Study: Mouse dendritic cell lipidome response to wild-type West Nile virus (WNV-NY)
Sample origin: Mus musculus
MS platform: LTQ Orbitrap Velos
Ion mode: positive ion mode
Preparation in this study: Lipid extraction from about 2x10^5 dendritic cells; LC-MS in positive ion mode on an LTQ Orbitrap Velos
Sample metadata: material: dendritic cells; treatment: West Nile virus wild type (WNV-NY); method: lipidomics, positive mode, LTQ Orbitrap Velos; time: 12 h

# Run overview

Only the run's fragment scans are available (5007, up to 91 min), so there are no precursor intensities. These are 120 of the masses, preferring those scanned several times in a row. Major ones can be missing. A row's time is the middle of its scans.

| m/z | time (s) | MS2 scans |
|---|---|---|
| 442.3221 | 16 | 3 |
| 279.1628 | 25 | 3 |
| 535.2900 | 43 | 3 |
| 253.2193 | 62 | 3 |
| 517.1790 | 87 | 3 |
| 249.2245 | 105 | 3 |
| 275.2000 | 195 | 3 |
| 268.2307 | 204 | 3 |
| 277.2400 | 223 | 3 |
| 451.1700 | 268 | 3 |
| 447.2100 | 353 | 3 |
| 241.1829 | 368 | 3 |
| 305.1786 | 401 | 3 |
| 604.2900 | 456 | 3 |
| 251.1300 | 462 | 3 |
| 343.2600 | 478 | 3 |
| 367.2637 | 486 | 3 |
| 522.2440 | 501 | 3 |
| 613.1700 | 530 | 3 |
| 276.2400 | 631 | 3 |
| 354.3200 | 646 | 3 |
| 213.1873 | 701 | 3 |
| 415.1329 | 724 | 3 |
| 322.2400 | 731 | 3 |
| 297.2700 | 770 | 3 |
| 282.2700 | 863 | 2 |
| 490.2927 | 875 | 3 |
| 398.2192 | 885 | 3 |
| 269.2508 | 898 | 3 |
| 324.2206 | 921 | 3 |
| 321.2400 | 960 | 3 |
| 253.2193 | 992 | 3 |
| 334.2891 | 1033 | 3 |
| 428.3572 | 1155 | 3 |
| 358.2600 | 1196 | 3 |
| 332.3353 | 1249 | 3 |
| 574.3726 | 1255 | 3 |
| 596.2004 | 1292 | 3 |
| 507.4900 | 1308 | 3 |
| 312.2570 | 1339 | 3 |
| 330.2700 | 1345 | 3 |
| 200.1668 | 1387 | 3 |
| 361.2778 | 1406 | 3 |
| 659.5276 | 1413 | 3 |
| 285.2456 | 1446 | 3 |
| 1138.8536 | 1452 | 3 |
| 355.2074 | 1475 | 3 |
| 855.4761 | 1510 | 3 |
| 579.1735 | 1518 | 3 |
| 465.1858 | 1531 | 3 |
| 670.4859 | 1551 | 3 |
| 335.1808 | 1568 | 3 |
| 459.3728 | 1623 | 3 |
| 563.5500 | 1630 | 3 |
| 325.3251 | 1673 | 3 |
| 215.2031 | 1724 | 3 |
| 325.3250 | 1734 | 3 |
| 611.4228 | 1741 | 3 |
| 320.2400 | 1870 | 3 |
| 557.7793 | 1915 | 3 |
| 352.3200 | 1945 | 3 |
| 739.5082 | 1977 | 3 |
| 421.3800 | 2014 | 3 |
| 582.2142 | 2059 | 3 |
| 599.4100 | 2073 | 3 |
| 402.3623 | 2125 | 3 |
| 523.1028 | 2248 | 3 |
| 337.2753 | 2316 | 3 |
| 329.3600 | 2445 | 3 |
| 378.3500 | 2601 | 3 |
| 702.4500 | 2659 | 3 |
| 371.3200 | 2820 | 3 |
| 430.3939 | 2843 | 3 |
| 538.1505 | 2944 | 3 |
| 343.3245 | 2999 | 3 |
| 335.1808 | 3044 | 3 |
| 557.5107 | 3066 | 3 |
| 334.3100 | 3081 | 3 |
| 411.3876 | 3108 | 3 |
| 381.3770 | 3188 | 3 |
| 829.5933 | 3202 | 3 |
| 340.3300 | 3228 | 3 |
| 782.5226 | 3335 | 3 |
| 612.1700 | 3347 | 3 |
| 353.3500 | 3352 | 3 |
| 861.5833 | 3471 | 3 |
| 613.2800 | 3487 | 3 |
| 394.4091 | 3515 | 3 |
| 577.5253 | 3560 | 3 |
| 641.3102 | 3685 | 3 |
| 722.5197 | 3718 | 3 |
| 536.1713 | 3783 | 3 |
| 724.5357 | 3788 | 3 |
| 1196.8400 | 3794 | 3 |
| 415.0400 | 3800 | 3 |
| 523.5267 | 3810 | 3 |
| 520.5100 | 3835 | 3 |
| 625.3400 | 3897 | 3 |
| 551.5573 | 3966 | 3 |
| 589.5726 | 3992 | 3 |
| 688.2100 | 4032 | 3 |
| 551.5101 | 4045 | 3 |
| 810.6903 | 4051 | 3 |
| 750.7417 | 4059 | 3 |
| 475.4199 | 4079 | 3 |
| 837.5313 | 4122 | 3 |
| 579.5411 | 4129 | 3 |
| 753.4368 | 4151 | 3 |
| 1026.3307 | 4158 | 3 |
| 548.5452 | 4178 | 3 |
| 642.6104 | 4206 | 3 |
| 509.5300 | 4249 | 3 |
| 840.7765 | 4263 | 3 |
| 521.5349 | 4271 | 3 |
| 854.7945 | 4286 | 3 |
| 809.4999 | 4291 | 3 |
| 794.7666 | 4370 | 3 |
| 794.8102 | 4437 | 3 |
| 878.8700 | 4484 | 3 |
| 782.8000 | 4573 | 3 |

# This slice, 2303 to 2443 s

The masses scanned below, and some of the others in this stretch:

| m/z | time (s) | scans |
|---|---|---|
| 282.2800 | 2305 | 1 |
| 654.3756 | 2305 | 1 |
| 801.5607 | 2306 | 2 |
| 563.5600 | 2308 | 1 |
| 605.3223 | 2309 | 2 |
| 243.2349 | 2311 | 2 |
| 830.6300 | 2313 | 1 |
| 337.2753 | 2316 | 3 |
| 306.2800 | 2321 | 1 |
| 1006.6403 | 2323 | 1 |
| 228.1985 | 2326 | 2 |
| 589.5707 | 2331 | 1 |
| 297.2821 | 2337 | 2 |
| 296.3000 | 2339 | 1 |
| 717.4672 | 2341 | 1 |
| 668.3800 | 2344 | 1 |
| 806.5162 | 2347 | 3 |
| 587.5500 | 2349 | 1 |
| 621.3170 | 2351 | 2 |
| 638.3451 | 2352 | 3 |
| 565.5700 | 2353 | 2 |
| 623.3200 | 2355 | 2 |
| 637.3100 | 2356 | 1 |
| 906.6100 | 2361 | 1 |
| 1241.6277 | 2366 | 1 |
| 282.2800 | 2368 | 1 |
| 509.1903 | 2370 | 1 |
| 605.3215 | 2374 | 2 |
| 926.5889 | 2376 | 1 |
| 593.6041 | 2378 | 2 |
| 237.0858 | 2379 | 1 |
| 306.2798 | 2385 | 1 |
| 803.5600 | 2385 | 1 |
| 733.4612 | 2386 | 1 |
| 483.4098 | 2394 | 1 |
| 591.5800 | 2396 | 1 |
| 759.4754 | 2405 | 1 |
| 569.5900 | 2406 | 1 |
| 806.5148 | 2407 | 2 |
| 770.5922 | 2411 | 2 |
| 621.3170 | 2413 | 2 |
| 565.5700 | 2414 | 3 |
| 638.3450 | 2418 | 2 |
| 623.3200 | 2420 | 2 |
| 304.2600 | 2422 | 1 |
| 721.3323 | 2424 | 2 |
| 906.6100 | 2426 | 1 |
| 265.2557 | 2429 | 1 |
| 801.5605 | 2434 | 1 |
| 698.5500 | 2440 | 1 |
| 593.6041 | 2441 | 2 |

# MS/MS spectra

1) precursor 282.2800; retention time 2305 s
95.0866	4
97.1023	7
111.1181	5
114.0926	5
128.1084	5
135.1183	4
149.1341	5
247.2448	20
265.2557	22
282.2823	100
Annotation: A weak lead: FA 18:1 amide, C18H35NO, [M+H]+. Confidence 0.53.
Assigned peaks:
  95.0866 = C7H11+
  97.1023 = C7H13+
  111.1181 = C8H15+
  114.0926 = C6H12NO+
  128.1084 = C7H14NO+
  135.1183 = C10H15+
  149.1341 = C11H17+
  247.2448 = C18H31+ (H2O + NH3 lost)
  265.2557 = C18H33O+ (NH3 lost)
  282.2823 = C18H36NO+ (precursor)

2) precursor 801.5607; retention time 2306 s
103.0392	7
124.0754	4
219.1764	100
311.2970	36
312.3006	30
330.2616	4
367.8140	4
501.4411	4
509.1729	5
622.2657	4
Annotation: Tentative composition C48H73N4O6+. Another ion of the same compound would help confirm this. Confidence 0.72.
Assigned peaks:
  103.0392 = C4H7O3+
  219.1764 = C15H23O+
  311.2970 = C20H39O2+

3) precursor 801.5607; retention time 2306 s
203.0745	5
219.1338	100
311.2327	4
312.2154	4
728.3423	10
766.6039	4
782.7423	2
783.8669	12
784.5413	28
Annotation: C48H73N4O6+; most likely C48H69N3O6 as [M+NH4]+. No structure assigned. Another ion of the same compound would help confirm this. Confidence 0.70.
Assigned peaks:
  219.1338 = C9H19N2O4+
  784.5413 = C48H70N3O6+ (NH3 lost)

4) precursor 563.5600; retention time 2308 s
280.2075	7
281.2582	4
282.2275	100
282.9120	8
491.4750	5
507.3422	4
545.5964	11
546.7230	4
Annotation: Tentative composition C36H71N2O2+. A better scan would help confirm this.

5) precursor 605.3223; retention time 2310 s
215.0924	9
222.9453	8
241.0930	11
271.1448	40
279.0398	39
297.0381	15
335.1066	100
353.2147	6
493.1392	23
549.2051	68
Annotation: Ion formula C33H51O6P2+; adduct and structure open. A better scan would help confirm this.

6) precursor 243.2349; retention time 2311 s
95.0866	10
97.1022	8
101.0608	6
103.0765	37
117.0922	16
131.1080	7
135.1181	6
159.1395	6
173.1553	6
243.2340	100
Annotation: C15H31O2+; most likely C15H30O2 as [M+H]+. No structure assigned. Confidence 0.99. Likely class: Fatty Acyls.
Assigned peaks:
  95.0866 = C7H11+
  97.1022 = C7H13+
  101.0608 = C5H9O2+
  103.0765 = C5H11O2+
  117.0922 = C6H13O2+
  131.1080 = C7H15O2+
  159.1395 = C9H19O2+ (C6H12 lost)
  173.1553 = C10H21O2+ (C5H10 lost)
  243.2340 = C15H31O2+ (precursor)

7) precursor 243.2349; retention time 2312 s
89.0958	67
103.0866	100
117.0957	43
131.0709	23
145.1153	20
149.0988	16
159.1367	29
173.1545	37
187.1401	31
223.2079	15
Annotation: Ion formula C15H31O2+; adduct and structure open. A better scan would help confirm this. Much of the strong signal is not assigned to this ion.

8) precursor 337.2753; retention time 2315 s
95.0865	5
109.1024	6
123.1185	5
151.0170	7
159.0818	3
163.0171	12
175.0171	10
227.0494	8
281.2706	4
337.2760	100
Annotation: Tentative composition C21H37O3+.

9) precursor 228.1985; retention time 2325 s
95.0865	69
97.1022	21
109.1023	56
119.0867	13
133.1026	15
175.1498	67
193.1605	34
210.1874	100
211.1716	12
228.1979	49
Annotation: Best formula C13H25NO2 as [M+H]+; not identified further.
Assigned peaks:
  95.0865 = C7H11+
  97.1022 = C7H13+
  109.1023 = C8H13+
  119.0867 = C9H11+
  133.1026 = C10H13+
  175.1498 = C13H19+ (2 H2O + NH3 lost)
  193.1605 = C13H21O+ (H2O + NH3 lost)
  210.1874 = C13H24NO+ (H2O lost)
  211.1716 = C13H23O2+ (NH3 lost)
  228.1979 = C13H26NO2+ (precursor)

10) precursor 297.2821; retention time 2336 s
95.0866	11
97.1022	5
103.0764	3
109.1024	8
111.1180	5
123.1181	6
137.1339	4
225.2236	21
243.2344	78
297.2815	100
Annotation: Tentative composition C19H37O2+. Confidence 0.81.
Assigned peaks:
  95.0866 = C7H11+
  97.1022 = C7H13+
  103.0764 = C5H11O2+
  109.1024 = C8H13+
  111.1180 = C8H15+
  123.1181 = C9H15+
  137.1339 = C10H17+
  225.2236 = C15H29O+ (C4H8O lost)
  243.2344 = C15H31O2+ (C4H6 lost)
  297.2815 = C19H37O2+ (precursor)
Candidates for C19H36O2 [M+H]+, with the chance of each:
  cyclobutyl pentadecanoate, CCCCCCCCCCCCCCC(=O)OC1CCC1 (0.14)
  none of these (0.86)

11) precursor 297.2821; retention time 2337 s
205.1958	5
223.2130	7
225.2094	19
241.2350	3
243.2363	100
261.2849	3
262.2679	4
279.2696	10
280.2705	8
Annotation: Tentative composition C19H37O2+. A better scan would help confirm this. Confidence 0.79.
Assigned peaks:
  243.2363 = C15H31O2+ (C4H6 lost)
  279.2696 = C19H35O+ (H2O lost)
Candidates for C19H36O2 [M+H]+, with the chance of each:
  cyclobutyl pentadecanoate, CCCCCCCCCCCCCCC(=O)OC1CCC1 (0.19)
  none of these (0.81)

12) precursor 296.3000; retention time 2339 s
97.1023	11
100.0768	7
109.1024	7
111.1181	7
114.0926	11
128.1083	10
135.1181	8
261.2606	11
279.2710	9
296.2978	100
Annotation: Probably FA 19:1 amide, C19H37NO, as [M+H]+. Confidence 0.78.
Assigned peaks:
  97.1023 = C7H13+
  100.0768 = C5H10NO+
  109.1024 = C8H13+
  111.1181 = C8H15+
  114.0926 = C6H12NO+
  128.1083 = C7H14NO+
  135.1181 = C10H15+
  261.2606 = C19H33+ (H2O + NH3 lost)
  279.2710 = C19H35O+ (NH3 lost)
  296.2978 = C19H38NO+ (precursor)

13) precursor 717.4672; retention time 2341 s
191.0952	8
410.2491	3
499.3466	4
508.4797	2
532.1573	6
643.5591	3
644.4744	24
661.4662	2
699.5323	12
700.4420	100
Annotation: Neutral losses: NH3 to 700.4420. Tentative formulas, best first: C35H65N4O11+, score 0.17; C42H61N4O6+, score 0.08. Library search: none.

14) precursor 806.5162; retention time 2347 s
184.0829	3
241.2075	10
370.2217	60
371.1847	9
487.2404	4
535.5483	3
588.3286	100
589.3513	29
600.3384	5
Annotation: C48H69N3NaO6+; most likely C48H69N3O6 as [M+Na]+. No structure assigned. Confidence 0.75. Likely class: Benzene and substituted derivatives. A better scan would help confirm this.
Assigned peaks:
  588.3286 = C36H43N3NaO3+

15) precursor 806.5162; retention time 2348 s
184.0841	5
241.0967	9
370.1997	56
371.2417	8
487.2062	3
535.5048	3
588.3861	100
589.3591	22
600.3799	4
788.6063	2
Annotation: C48H69N3NaO6+; most likely C48H69N3O6 as [M+Na]+. No structure assigned. Confidence 0.75. Likely class: Benzene and substituted derivatives. A better scan would help confirm this.
Assigned peaks:
  184.0841 = C5H14NO6+
  241.0967 = C12H14N2NaO2+

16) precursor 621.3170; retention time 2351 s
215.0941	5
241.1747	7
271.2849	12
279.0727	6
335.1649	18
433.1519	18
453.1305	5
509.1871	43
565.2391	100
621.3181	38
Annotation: Ion formula C33H51O7P2+; adduct and structure open. A better scan would help confirm this.

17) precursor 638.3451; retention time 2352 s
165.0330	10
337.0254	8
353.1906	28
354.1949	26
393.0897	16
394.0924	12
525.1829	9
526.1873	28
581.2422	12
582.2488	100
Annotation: Tentative composition C33H54NO7P2+. Another ion of the same compound would help confirm this. Much of the strong signal is not assigned to this ion.

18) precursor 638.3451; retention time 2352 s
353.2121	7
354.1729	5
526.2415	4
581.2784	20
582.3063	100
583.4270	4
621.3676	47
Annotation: Tentative composition C33H54NO7P2+. Another ion of the same compound would help confirm this.

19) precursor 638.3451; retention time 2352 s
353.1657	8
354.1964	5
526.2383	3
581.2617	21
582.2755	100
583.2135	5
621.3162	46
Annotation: Tentative composition C33H54NO7P2+. Another ion of the same compound would help confirm this. Confidence 0.68.
Assigned peaks:
  582.2755 = C29H46NO7P2+ (C4H8 lost)
  621.3162 = C33H51O7P2+ (NH3 lost)

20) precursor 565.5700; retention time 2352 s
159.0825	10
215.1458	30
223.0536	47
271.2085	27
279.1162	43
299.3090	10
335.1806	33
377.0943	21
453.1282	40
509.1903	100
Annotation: Tentative composition C36H73N2O2+. Much of the strong signal is not assigned to this ion.

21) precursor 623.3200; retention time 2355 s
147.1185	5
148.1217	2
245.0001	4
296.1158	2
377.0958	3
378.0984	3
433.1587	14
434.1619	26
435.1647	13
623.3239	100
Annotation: C33H51O7P2+; most likely C33H50O7P2 as [M+H]+. No structure assigned. The selected precursor is its M+2 isotope peak. Confidence 0.76.

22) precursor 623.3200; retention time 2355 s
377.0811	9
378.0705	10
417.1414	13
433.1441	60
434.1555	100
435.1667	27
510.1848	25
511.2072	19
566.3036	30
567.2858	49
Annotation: Tentative composition C33H51O7P2+. The selected precursor is its M+2 isotope peak.

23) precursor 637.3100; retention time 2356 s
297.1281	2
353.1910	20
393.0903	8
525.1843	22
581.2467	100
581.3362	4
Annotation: Neutral losses: C4H8 to 581.2467. Tentative formulas, best first: C33H51O8P2+, score 0.09. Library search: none.

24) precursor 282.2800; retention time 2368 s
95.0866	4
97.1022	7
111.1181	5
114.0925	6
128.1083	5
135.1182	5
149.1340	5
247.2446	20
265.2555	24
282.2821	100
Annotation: A weak lead: FA 18:1 amide, C18H35NO, [M+H]+. Confidence 0.53.
Assigned peaks:
  95.0866 = C7H11+
  97.1022 = C7H13+
  111.1181 = C8H15+
  114.0925 = C6H12NO+
  128.1083 = C7H14NO+
  135.1182 = C10H15+
  149.1340 = C11H17+
  247.2446 = C18H31+ (H2O + NH3 lost)
  265.2555 = C18H33O+ (NH3 lost)
  282.2821 = C18H36NO+ (precursor)

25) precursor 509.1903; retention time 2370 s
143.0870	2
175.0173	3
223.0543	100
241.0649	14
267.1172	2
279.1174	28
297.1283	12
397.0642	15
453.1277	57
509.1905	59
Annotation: Reads as metal adduct ion. Confidence 0.66.

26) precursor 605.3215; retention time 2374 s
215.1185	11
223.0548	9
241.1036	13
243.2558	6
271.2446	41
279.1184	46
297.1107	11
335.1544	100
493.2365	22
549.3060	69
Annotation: Ion formula C33H51O6P2+; adduct and structure open. A better scan would help confirm this.

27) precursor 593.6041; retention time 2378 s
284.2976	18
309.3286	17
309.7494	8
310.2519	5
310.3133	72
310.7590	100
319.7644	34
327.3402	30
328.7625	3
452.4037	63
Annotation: Tentative composition C38H77N2O2+. Much of the strong signal is not assigned to this ion.

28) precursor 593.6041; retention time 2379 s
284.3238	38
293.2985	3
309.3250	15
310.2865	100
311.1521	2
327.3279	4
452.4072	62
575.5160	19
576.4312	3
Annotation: Tentatively CCCCCCCCCCCCCCCCCC(=O)NCCNC(=O)CCCCCCCCCCCCCCCCC or a related isomer (C38H76N2O2, [M+H]+). A better scan would help confirm this. Confidence 0.61.
Assigned peaks:
  327.3279 = C21H43O2+

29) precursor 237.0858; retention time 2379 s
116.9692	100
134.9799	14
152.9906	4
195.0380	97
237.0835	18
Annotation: Probably not a sample metabolite as such: calcium adduct ion, CaC8H21O3S+. Confidence 0.93.

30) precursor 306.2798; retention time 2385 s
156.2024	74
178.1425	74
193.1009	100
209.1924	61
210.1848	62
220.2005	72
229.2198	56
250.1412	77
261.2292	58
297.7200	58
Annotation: Tentative composition C18H37NNaO+. Another ion of the same compound would help confirm this.

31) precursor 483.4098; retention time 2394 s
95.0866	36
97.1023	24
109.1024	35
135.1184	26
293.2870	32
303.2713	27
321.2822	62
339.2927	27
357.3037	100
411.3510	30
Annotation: Small ions: 97.1023 C7H13+. Tentative formulas, best first: C29H55O5+, score 0.33. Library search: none.

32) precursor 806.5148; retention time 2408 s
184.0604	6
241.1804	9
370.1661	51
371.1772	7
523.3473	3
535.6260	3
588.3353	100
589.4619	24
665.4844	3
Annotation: C48H69N3NaO6+; most likely C48H69N3O6 as [M+Na]+. No structure assigned. Confidence 0.75. Likely class: Benzene and substituted derivatives. A better scan would help confirm this.

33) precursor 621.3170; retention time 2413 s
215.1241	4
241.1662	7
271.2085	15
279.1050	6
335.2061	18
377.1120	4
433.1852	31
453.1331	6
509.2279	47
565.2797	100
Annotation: Ion formula C33H51O7P2+; adduct and structure open. A better scan would help confirm this.

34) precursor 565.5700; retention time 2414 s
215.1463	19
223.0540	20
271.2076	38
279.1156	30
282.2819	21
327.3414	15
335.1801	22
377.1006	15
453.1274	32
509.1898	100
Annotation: Tentative composition C36H73N2O2+.

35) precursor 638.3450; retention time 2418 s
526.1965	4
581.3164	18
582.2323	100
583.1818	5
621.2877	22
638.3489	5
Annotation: Tentative composition C33H54NO7P2+. Another ion of the same compound would help confirm this. Much of the strong signal is not assigned to this ion.

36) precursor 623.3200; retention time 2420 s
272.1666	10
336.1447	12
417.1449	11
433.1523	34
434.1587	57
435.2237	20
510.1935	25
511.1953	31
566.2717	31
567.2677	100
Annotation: Tentative composition C33H51O7P2+. The selected precursor is its M+2 isotope peak. Confidence 0.51.

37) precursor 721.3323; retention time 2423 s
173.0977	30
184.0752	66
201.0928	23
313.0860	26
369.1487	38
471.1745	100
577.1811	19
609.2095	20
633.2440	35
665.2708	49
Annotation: Neutral losses: C4H8 to 665.2708. Tentative formulas, best first: C33H53O17+, score 0.42. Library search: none.

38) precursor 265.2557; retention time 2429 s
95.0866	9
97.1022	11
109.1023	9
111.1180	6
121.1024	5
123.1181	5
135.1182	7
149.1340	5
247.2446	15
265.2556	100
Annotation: Ion formula C18H33O+; adduct and structure open. Confidence 1.00. Likely class: Fatty Acyls.
Assigned peaks:
  95.0866 = C7H11+
  97.1022 = C7H13+
  109.1023 = C8H13+
  111.1180 = C8H15+
  121.1024 = C9H13+
  123.1181 = C9H15+
  135.1182 = C10H15+
  149.1340 = C11H17+
  247.2446 = C18H31+ (H2O lost)
  265.2556 = C18H33O+ (precursor)

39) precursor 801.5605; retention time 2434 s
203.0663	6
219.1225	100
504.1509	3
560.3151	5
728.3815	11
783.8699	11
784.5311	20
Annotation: Tentative composition C48H73N4O6+. Another ion of the same compound would help confirm this. Confidence 0.68.
Assigned peaks:
  203.0663 = C7H11N2O5+
  560.3151 = C33H42N3O5+
  784.5311 = C48H70N3O6+ (NH3 lost)

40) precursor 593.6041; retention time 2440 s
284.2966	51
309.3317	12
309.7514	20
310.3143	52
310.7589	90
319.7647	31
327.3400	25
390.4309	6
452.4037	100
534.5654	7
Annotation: Tentative composition C38H77N2O2+. Much of the strong signal is not assigned to this ion.

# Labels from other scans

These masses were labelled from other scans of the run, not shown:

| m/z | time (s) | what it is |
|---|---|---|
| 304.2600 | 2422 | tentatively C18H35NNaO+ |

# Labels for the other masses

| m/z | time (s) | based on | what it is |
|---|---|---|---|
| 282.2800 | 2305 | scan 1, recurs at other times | tentatively FA 18:1 amide, C18H35NO [M+H]+, usually a lab contaminant (perhaps background, or a peak's tail) |
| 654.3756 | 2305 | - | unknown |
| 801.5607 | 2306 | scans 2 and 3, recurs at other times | probably C48H69N3O6 [M+NH4]+ (perhaps background, or a peak's tail) |
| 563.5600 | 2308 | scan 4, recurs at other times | tentatively C36H71N2O2+ (perhaps background, or a peak's tail) |
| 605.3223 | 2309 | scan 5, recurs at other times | probably C33H51O6P2+ (perhaps background, or a peak's tail) |
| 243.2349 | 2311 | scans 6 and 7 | probably C15H30O2 [M+H]+ |
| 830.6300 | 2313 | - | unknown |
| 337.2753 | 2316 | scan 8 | tentatively C21H37O3+ |
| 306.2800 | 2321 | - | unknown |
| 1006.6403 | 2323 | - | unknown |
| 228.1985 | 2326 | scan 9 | probably C13H25NO2 [M+H]+ |
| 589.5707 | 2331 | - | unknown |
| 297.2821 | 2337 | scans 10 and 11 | tentatively C19H37O2+ |
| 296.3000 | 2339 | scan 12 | likely FA 19:1 amide, C19H37NO [M+H]+, usually a lab contaminant |
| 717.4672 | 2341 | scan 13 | unknown |
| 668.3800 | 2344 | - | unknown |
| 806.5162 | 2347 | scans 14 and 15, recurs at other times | probably C48H69N3O6 [M+Na]+ (perhaps background, or a peak's tail) |
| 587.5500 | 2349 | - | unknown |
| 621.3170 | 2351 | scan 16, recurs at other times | probably C33H51O7P2+ (perhaps background, or a peak's tail) |
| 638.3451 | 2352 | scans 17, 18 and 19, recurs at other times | tentatively C33H54NO7P2+ (the spectrum may be mixed) (perhaps background, or a peak's tail) |
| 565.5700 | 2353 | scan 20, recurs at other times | tentatively C36H73N2O2+ (the spectrum may be mixed) (perhaps background, or a peak's tail) |
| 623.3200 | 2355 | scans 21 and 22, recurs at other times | perhaps an isotope peak of C33H51O7P2+ (perhaps background, or a peak's tail) |
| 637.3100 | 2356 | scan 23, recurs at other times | unknown (perhaps background, or a peak's tail) |
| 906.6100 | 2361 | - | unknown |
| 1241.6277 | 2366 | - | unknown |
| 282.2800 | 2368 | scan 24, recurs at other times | tentatively FA 18:1 amide, C18H35NO [M+H]+, usually a lab contaminant (perhaps background, or a peak's tail) |
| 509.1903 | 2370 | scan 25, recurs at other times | probably a metal adduct ion (perhaps background, or a peak's tail) |
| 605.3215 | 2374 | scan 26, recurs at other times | probably C33H51O6P2+ (perhaps background, or a peak's tail) |
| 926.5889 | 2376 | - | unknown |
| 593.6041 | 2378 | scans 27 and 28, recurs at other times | tentatively CCCCCCCCCCCCCCCCCC(=O)NCCNC(=O)CCCCCCCCCCCCCCCCC or an isomer, C38H76N2O2 [M+H]+, usually a lab contaminant (perhaps background, or a peak's tail) |
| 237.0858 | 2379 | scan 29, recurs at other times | probably a calcium adduct ion (perhaps background, or a peak's tail) |
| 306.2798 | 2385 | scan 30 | tentatively C18H37NNaO+ |
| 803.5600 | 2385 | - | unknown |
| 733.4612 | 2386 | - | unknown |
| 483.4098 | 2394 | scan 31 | unknown |
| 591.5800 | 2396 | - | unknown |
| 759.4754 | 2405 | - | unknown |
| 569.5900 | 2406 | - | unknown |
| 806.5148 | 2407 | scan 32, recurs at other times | probably C48H69N3O6 [M+Na]+ (perhaps background, or a peak's tail) |
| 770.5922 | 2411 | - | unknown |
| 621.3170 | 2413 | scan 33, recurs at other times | probably C33H51O7P2+ (perhaps background, or a peak's tail) |
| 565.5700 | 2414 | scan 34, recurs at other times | tentatively C36H73N2O2+ (perhaps background, or a peak's tail) |
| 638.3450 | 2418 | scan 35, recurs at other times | tentatively C33H54NO7P2+ (the spectrum may be mixed) (perhaps background, or a peak's tail) |
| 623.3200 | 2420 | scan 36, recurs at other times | perhaps an isotope peak of C33H51O7P2+ (perhaps background, or a peak's tail) |
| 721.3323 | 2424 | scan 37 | unknown |
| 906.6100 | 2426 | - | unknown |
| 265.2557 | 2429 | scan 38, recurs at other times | C18H33O+ (perhaps background, or a peak's tail) |
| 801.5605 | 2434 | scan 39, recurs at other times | tentatively C48H73N4O6+ (perhaps background, or a peak's tail) |
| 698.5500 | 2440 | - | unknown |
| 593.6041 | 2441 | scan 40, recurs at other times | tentatively C38H77N2O2+ (the spectrum may be mixed) (perhaps background, or a peak's tail) |